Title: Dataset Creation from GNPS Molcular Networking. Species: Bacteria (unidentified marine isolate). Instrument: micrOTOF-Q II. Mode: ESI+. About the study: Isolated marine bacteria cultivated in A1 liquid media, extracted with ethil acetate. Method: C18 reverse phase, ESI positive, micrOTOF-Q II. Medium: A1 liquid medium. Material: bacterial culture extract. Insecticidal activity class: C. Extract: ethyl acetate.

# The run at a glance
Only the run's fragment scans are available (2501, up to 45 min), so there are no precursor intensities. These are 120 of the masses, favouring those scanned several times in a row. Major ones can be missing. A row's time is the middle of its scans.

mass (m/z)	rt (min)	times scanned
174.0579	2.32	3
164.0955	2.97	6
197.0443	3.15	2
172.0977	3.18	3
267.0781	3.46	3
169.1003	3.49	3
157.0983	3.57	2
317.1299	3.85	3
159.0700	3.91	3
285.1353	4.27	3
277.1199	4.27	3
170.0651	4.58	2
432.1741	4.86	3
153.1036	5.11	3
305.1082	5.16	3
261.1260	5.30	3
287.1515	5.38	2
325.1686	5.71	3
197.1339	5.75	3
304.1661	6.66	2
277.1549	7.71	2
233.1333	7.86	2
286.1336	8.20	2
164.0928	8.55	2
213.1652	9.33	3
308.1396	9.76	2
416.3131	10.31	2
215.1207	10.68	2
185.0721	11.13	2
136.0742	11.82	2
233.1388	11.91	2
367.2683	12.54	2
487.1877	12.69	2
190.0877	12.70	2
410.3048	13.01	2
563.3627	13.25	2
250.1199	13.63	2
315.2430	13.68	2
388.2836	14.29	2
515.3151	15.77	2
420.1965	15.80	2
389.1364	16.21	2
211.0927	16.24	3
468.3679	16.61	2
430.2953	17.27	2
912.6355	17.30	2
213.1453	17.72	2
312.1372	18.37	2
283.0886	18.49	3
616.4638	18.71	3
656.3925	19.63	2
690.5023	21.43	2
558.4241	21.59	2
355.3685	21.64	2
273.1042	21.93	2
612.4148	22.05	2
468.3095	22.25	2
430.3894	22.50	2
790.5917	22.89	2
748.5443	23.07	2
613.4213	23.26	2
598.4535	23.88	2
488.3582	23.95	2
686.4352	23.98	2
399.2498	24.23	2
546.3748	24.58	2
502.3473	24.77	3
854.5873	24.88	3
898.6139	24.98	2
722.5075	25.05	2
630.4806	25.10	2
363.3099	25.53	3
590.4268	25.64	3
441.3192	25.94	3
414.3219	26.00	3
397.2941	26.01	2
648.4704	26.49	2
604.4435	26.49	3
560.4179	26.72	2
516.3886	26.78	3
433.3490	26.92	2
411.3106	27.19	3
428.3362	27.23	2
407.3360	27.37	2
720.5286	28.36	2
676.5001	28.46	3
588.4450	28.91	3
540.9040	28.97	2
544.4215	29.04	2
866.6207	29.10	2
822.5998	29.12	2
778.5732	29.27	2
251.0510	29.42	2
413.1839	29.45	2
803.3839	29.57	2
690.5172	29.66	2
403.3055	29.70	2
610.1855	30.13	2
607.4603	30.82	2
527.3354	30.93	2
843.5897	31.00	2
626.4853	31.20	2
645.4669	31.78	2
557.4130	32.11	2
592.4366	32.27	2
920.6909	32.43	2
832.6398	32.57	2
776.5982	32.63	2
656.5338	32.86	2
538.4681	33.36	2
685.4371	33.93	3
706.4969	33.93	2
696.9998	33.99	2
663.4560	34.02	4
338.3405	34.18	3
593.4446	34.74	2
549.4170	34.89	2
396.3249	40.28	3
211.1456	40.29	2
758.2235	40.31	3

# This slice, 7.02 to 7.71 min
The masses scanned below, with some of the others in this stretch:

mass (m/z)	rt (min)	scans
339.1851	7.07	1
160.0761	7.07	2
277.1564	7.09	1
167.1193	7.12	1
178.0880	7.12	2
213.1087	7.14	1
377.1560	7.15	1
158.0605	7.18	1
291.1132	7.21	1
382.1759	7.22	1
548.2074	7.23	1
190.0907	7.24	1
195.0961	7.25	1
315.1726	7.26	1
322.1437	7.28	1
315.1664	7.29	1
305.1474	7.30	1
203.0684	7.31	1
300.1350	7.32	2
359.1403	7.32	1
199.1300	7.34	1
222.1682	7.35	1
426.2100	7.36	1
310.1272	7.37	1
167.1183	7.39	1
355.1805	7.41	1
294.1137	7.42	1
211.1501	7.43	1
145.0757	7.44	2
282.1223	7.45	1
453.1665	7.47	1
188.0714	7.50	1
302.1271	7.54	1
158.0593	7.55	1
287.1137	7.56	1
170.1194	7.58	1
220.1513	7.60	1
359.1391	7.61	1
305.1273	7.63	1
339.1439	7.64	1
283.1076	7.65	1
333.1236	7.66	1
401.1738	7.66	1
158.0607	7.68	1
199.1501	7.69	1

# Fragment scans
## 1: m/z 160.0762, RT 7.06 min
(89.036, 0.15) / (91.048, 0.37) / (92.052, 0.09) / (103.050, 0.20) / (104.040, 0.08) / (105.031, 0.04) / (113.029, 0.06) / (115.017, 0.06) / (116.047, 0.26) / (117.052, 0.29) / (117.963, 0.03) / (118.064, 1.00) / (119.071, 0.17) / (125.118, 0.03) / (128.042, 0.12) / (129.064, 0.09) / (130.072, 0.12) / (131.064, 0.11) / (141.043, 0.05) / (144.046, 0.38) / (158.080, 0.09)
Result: Ion formula C10H10NO+; adduct and structure open. This scan alone may not settle the call.

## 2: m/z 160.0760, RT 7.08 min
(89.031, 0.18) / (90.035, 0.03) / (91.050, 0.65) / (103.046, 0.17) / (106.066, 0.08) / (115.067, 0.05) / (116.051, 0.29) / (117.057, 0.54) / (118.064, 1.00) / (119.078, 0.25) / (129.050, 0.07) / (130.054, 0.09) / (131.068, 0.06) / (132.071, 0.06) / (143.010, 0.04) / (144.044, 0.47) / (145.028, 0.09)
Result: C10H10NO+; most likely C10H9NO as [M+H]+. No structure assigned. This scan alone may not settle the call. (p = 0.89).
Assigned peaks:
  106.066 = C7H8N+ loss of C3H2O
  116.051 = C8H6N+ loss of C2H4O
  118.064 = C8H8N+ loss of C2H2O
  144.044 = C9H6NO+ loss of CH4

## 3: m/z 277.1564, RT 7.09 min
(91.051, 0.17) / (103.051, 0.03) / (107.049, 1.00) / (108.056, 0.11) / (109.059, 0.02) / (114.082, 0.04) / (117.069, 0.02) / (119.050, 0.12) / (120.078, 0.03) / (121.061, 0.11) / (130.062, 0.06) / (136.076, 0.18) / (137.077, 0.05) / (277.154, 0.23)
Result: C15H20N2O3, [M+H]+: Cyclo(Tyr-Leu) or an isomer (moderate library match). CC(C)CC1NC(=O)C(Cc2ccc(O)cc2)NC1=O.
Assigned peaks:
  91.051 = C2H7N2O2+
  107.049 = C7H7O+
  119.050 = C8H7O+
  121.061 = C3H9N2O3+
  136.076 = C8H10NO+
  277.154 = C15H21N2O3+ precursor

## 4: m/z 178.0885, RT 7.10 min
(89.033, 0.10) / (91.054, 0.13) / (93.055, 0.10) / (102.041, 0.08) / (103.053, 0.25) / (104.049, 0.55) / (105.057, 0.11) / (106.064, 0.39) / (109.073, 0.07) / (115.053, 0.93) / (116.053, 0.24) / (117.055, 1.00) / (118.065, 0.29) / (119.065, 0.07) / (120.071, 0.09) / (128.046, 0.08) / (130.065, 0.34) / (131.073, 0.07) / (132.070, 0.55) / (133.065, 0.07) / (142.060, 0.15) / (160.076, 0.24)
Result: C10H12NO2+; most likely C10H11NO2 as [M+H]+. No structure assigned. (p = 0.94).
Assigned peaks:
  91.054 = C7H7+ loss of C3H5NO2
  103.053 = C8H7+ loss of C2H5NO2
  104.049 = C7H6N+ loss of C3H6O2
  106.064 = C7H8N+ loss of C3H4O2
  115.053 = C9H7+ loss of CH5NO2
  118.065 = C8H8N+ loss of C2H4O2
  130.065 = C9H8N+ loss of CH4O2
  133.065 = C9H9O+ loss of CH3NO
  160.076 = C10H10NO+ loss of H2O

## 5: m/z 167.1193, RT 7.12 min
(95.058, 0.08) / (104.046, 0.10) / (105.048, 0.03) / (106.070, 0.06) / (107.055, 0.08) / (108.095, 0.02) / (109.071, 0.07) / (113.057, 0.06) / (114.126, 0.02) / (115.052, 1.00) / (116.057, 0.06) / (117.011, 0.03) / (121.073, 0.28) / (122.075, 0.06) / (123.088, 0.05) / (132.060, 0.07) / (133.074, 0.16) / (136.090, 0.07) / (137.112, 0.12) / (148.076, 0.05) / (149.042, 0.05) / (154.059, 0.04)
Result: Best ion formula, uncertain: C9H15N2O+. This scan alone may not settle the call. Some main peaks are unassigned, so the spectrum may be mixed.

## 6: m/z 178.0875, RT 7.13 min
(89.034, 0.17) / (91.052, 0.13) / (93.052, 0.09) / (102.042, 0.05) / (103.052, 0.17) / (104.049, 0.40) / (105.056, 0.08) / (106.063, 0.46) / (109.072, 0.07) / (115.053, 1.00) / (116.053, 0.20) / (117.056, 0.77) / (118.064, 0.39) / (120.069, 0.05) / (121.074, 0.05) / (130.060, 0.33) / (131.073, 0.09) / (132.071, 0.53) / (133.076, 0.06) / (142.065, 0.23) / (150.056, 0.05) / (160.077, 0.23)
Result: C10H12NO2+; most likely C10H11NO2 as [M+H]+. No structure assigned. (p = 0.94).
Assigned peaks:
  103.052 = C8H7+ loss of C2H5NO2
  104.049 = C7H6N+ loss of C3H6O2
  106.063 = C7H8N+ loss of C3H4O2
  115.053 = C9H7+ loss of CH5NO2
  118.064 = C8H8N+ loss of C2H4O2
  142.065 = C10H8N+ loss of 2 H2O
  150.056 = C8H8NO2+ loss of C2H4

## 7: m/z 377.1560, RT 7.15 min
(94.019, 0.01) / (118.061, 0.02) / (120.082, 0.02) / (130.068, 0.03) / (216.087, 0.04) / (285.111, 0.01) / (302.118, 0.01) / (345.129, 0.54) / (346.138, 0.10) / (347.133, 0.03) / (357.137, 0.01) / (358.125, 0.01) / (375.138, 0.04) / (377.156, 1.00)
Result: Precursor loses CH4O to 345.129. Candidate ion formulas, none certain: C16H29N2O4S2+, score 0.10.

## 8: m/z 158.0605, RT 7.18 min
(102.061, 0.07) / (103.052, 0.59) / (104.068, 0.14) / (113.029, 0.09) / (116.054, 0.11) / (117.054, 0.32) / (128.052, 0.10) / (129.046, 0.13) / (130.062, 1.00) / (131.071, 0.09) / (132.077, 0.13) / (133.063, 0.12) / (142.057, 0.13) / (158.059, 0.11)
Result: Ion formula C10H8NO+; adduct and structure open.

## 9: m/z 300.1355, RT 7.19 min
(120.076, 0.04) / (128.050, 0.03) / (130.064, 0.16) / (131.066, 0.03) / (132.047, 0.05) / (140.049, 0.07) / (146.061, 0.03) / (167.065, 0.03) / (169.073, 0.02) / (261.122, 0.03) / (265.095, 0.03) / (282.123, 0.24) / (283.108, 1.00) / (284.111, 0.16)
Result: C16H18N3O3+; most likely C16H17N3O3 as [M+H]+. No structure assigned. This scan alone may not settle the call. (p = 0.88).
Structure candidates for C16H17N3O3 [M+H]+, most likely first:
  39% O=C1C2CC3(O)c4ccccc4NC3N2C(=O)C2CCCN12
  61% not listed
Assigned peaks:
  120.076 = C3H10N3O2+
  130.064 = C9H8N+
  140.049 = C10H6N+
  282.123 = C16H16N3O2+ loss of H2O
  283.108 = C16H15N2O3+ loss of NH3

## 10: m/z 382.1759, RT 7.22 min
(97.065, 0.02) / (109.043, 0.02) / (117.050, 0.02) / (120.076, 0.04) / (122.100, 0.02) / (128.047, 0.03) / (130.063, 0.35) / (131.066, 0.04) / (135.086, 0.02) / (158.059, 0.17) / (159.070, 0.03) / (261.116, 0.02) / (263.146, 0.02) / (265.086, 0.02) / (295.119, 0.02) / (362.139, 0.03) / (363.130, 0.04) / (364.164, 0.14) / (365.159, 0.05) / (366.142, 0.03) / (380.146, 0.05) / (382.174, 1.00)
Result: C21H24N3O4+; most likely C21H23N3O4 as [M+H]+. No structure assigned. (p = 0.84).
Assigned peaks:
  97.065 = C6H9O+
  120.076 = C3H10N3O2+
  128.047 = C9H6N+
  130.063 = C9H8N+
  158.059 = C10H8NO+
  265.086 = C17H13O3+
  364.164 = C21H22N3O3+ loss of H2O
  366.142 = C20H20N3O4+ loss of CH4
  382.174 = C21H24N3O4+ precursor

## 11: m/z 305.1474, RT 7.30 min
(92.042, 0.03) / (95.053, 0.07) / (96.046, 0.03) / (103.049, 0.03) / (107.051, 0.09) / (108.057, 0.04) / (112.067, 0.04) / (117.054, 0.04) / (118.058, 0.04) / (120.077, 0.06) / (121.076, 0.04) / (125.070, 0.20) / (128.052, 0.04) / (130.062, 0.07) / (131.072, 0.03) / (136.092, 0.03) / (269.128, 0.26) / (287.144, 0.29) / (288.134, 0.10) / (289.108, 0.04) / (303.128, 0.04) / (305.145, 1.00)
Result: Fragments with one fitting formula: 96.046 C5H6NO+.

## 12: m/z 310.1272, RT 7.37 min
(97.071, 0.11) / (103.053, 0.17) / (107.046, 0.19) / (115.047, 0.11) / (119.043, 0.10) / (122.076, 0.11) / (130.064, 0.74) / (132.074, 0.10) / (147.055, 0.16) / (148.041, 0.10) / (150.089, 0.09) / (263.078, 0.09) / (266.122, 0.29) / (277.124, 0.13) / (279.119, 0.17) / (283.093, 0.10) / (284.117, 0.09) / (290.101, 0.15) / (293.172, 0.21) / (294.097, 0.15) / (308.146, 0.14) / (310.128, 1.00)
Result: Precursor loses C6H12O6 to 130.064, C8H13NO5 to 107.046.

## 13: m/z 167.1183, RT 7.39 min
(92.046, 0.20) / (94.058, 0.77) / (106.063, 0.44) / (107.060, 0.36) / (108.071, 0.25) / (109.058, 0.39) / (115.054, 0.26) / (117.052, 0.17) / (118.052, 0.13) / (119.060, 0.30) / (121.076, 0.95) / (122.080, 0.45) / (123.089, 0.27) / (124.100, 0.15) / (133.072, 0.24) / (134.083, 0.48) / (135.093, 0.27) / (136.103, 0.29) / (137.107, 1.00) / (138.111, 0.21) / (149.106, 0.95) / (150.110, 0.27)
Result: C9H15N2O+; most likely C9H14N2O as [M+H]+. No structure assigned. (p = 0.82).
Assigned peaks:
  106.063 = C7H8N+ loss of C2H7NO
  107.060 = C6H7N2+ loss of C3H8O
  119.060 = C7H7N2+
  121.076 = C7H9N2+ loss of C2H6O
  123.089 = C7H11N2+ loss of C2H4O
  135.093 = C8H11N2+ loss of CH4O
  137.107 = C8H13N2+ loss of CH2O
  149.106 = C9H13N2+ loss of H2O

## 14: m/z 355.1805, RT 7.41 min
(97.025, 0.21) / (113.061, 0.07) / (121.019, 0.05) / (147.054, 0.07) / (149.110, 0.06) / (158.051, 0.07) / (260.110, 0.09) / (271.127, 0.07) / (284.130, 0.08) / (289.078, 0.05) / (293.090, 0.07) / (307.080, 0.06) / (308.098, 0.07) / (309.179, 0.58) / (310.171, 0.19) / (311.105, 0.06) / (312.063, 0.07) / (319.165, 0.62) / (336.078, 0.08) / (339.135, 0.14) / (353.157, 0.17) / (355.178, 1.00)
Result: Unknown.

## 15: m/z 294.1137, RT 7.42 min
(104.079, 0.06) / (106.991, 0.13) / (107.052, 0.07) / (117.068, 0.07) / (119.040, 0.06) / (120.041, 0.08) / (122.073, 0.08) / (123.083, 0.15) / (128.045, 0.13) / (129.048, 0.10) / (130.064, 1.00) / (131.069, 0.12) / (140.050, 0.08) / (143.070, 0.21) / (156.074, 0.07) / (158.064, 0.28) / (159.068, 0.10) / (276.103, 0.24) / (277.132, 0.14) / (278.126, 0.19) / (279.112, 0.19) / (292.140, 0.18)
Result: Precursor loses H2O to 276.103.

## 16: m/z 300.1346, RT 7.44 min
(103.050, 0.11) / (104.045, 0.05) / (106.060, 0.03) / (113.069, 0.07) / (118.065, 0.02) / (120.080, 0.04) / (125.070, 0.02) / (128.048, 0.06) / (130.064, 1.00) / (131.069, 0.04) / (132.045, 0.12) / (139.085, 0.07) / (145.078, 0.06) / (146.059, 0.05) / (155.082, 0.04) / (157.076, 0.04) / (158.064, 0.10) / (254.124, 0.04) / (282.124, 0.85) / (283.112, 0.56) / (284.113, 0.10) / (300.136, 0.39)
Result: C16H18N3O3+; most likely C16H17N3O3 as [M+H]+. No structure assigned. (p = 0.96).
Structure candidates for C16H17N3O3 [M+H]+, most likely first:
  48% O=C1C2CC3(O)c4ccccc4NC3N2C(=O)C2CCCN12
  52% not listed
Assigned peaks:
  103.050 = C3H7N2O2+
  113.069 = C5H9N2O+
  120.080 = C8H10N+
  128.048 = C9H6N+
  130.064 = C9H8N+
  132.045 = C8H6NO+
  139.085 = C7H11N2O+
  146.059 = C9H8NO+
  157.076 = C10H9N2+
  282.124 = C16H16N3O2+ loss of H2O
  300.136 = C16H18N3O3+ precursor

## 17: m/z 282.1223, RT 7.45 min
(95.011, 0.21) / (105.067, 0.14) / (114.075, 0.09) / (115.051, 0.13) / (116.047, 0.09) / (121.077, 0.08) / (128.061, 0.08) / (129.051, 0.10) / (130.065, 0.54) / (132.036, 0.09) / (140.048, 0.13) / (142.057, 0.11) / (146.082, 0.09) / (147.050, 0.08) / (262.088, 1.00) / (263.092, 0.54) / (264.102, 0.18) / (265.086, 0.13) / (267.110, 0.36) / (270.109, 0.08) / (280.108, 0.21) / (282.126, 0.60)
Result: Not annotated.

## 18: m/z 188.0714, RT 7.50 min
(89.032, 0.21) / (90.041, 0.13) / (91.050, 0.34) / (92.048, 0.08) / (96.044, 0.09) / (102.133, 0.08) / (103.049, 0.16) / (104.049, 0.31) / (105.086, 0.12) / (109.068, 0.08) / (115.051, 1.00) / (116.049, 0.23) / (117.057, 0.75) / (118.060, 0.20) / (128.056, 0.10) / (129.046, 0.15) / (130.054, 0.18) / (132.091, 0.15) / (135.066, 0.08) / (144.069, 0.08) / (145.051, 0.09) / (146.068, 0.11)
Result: Ion formula C11H10NO2+; adduct and structure open. Some main peaks are unassigned, so the spectrum may be mixed.

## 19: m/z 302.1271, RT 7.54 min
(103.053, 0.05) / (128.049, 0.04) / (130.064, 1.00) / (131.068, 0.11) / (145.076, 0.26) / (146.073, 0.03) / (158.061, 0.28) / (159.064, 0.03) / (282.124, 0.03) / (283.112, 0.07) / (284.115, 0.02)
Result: Ion formula C19H16N3O+; adduct and structure open. (p = 0.97). Class: Quinolines and derivatives.
Assigned peaks:
  103.053 = C8H7+
  128.049 = C9H6N+
  130.064 = C9H8N+
  145.076 = C9H9N2+
  158.061 = C10H8NO+

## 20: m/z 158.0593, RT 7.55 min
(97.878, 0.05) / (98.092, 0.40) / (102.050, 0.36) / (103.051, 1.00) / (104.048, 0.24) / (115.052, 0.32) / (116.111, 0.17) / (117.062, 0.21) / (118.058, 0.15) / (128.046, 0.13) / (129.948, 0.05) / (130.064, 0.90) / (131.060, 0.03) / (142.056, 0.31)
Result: Best ion formula, uncertain: C10H8NO+. This scan alone may not settle the call. Some main peaks are unassigned, so the spectrum may be mixed.

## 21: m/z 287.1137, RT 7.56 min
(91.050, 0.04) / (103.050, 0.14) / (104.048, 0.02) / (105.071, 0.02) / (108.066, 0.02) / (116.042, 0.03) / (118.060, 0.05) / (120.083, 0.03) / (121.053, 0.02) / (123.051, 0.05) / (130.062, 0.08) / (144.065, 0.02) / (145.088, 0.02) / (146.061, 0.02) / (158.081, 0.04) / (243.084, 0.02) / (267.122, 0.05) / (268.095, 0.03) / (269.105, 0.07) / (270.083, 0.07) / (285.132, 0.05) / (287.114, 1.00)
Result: Best ion formula, uncertain: C14H15N4O3+. (p = 0.58).
Assigned peaks:
  91.050 = C2H7N2O2+
  103.050 = C3H7N2O2+
  104.048 = C7H6N+
  105.071 = C8H9+
  118.060 = C3H8N3O2+
  144.065 = C6H10NO3+
  146.061 = C9H8NO+
  243.084 = C12H11N4O2+ loss of C2H4O
  270.083 = C14H12N3O3+ loss of NH3
  287.114 = C14H15N4O3+ precursor

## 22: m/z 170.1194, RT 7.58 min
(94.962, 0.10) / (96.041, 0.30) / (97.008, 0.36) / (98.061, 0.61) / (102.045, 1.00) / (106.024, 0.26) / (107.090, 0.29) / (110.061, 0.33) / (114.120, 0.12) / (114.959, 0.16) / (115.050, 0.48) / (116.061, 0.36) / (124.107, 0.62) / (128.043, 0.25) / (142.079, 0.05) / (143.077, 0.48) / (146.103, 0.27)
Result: Best ion formula, uncertain: C9H16NO2+. This scan alone may not settle the call. Some main peaks are unassigned, so the spectrum may be mixed.

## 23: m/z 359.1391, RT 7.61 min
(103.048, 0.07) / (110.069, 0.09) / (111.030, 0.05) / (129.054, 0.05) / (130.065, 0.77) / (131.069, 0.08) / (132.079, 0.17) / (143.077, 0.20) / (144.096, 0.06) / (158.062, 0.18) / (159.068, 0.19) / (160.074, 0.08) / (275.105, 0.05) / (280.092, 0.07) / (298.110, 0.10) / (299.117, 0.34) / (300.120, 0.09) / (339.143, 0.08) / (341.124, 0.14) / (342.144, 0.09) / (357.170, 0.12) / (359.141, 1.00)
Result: Precursor loses H2O to 341.124, C2H4O2 to 299.117.

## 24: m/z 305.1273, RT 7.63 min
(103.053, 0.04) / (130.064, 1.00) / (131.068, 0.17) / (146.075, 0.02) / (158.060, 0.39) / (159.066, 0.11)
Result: Candidate ion formulas, none certain: C11H21N4O4S+, score 0.10.

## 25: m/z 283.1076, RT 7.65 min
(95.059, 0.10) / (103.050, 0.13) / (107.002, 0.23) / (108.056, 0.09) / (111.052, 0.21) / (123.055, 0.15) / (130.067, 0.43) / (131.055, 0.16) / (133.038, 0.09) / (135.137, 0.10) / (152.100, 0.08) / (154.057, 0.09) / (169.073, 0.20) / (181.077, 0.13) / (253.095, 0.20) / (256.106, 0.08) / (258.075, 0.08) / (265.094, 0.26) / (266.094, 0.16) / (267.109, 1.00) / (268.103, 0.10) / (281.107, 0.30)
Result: Precursor loses H2O to 265.094, CH2O to 253.095.

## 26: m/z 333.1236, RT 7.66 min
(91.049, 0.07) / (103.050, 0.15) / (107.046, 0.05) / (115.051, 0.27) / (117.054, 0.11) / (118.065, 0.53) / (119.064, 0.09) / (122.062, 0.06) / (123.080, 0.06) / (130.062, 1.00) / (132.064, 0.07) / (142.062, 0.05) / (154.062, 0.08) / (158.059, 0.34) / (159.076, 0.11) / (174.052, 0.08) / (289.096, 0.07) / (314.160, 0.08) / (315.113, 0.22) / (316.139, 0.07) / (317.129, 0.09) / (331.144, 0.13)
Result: Precursor loses H2O to 315.113. Candidate ion formulas, none certain: C20H17N2O3+, score 0.80; C12H21N4O5S+, score 0.14. The first would be C20H16N2O3 as [M+H]+. Under C20H17N2O3+: fragments: 315.113 C20H15N2O2+, 289.096 C18H13N2O2+, 174.052 C10H8NO2+, 158.059 C10H8NO+, 123.080 C8H11O+, 118.065 C8H8N+, 117.054 C5H9O3+, 115.051 C4H7N2O2+, 107.046 C2H7N2O3+, 103.050 C3H7N2O2+, 91.049 C2H7N2O2+.

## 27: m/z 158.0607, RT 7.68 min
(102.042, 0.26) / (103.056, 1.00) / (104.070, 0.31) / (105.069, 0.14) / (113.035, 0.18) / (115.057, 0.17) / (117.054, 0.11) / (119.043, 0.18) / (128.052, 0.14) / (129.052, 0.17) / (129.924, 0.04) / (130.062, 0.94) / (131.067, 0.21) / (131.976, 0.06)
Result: Best ion formula, uncertain: C10H8NO+. This scan alone may not settle the call. Some main peaks are unassigned, so the spectrum may be mixed.

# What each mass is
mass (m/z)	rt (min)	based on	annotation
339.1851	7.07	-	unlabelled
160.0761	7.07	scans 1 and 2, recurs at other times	probably C10H9NO [M+H]+ (perhaps background, or a peak's tail)
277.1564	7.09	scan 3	tentatively Cyclo(Tyr-Leu) or an isomer, C15H20N2O3 [M+H]+
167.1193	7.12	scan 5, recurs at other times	tentatively C9H15N2O+ (the spectrum may be mixed) (perhaps background, or a peak's tail)
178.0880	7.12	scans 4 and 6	probably C10H11NO2 [M+H]+
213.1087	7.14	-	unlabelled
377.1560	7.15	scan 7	unlabelled
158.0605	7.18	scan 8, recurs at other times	probably C10H8NO+ (perhaps background, or a peak's tail)
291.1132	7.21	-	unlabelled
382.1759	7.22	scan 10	probably C21H23N3O4 [M+H]+
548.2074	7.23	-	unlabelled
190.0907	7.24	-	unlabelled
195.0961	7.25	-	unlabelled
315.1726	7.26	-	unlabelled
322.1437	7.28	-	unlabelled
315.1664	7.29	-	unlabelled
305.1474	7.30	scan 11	unlabelled
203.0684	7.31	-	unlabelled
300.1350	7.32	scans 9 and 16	probably C16H17N3O3 [M+H]+
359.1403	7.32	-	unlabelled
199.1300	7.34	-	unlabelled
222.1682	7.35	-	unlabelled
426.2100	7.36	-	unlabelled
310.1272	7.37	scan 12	unlabelled
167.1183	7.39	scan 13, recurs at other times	probably C9H14N2O [M+H]+ (perhaps background, or a peak's tail)
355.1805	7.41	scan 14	unlabelled
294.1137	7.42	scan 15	unlabelled
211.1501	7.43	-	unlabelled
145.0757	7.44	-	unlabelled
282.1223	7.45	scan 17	unlabelled
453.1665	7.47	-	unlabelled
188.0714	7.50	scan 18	probably C11H10NO2+ (the spectrum may be mixed)
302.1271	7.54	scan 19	C19H16N3O+
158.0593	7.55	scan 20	tentatively C10H8NO+ (the spectrum may be mixed)
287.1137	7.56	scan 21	tentatively C14H15N4O3+
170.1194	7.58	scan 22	tentatively C9H16NO2+ (the spectrum may be mixed)
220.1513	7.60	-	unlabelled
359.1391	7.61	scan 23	unlabelled
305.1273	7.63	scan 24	unlabelled
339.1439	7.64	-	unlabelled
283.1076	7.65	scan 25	unlabelled
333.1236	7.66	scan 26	unlabelled
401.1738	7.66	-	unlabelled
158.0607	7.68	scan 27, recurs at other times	tentatively C10H8NO+ (the spectrum may be mixed) (perhaps background, or a peak's tail)
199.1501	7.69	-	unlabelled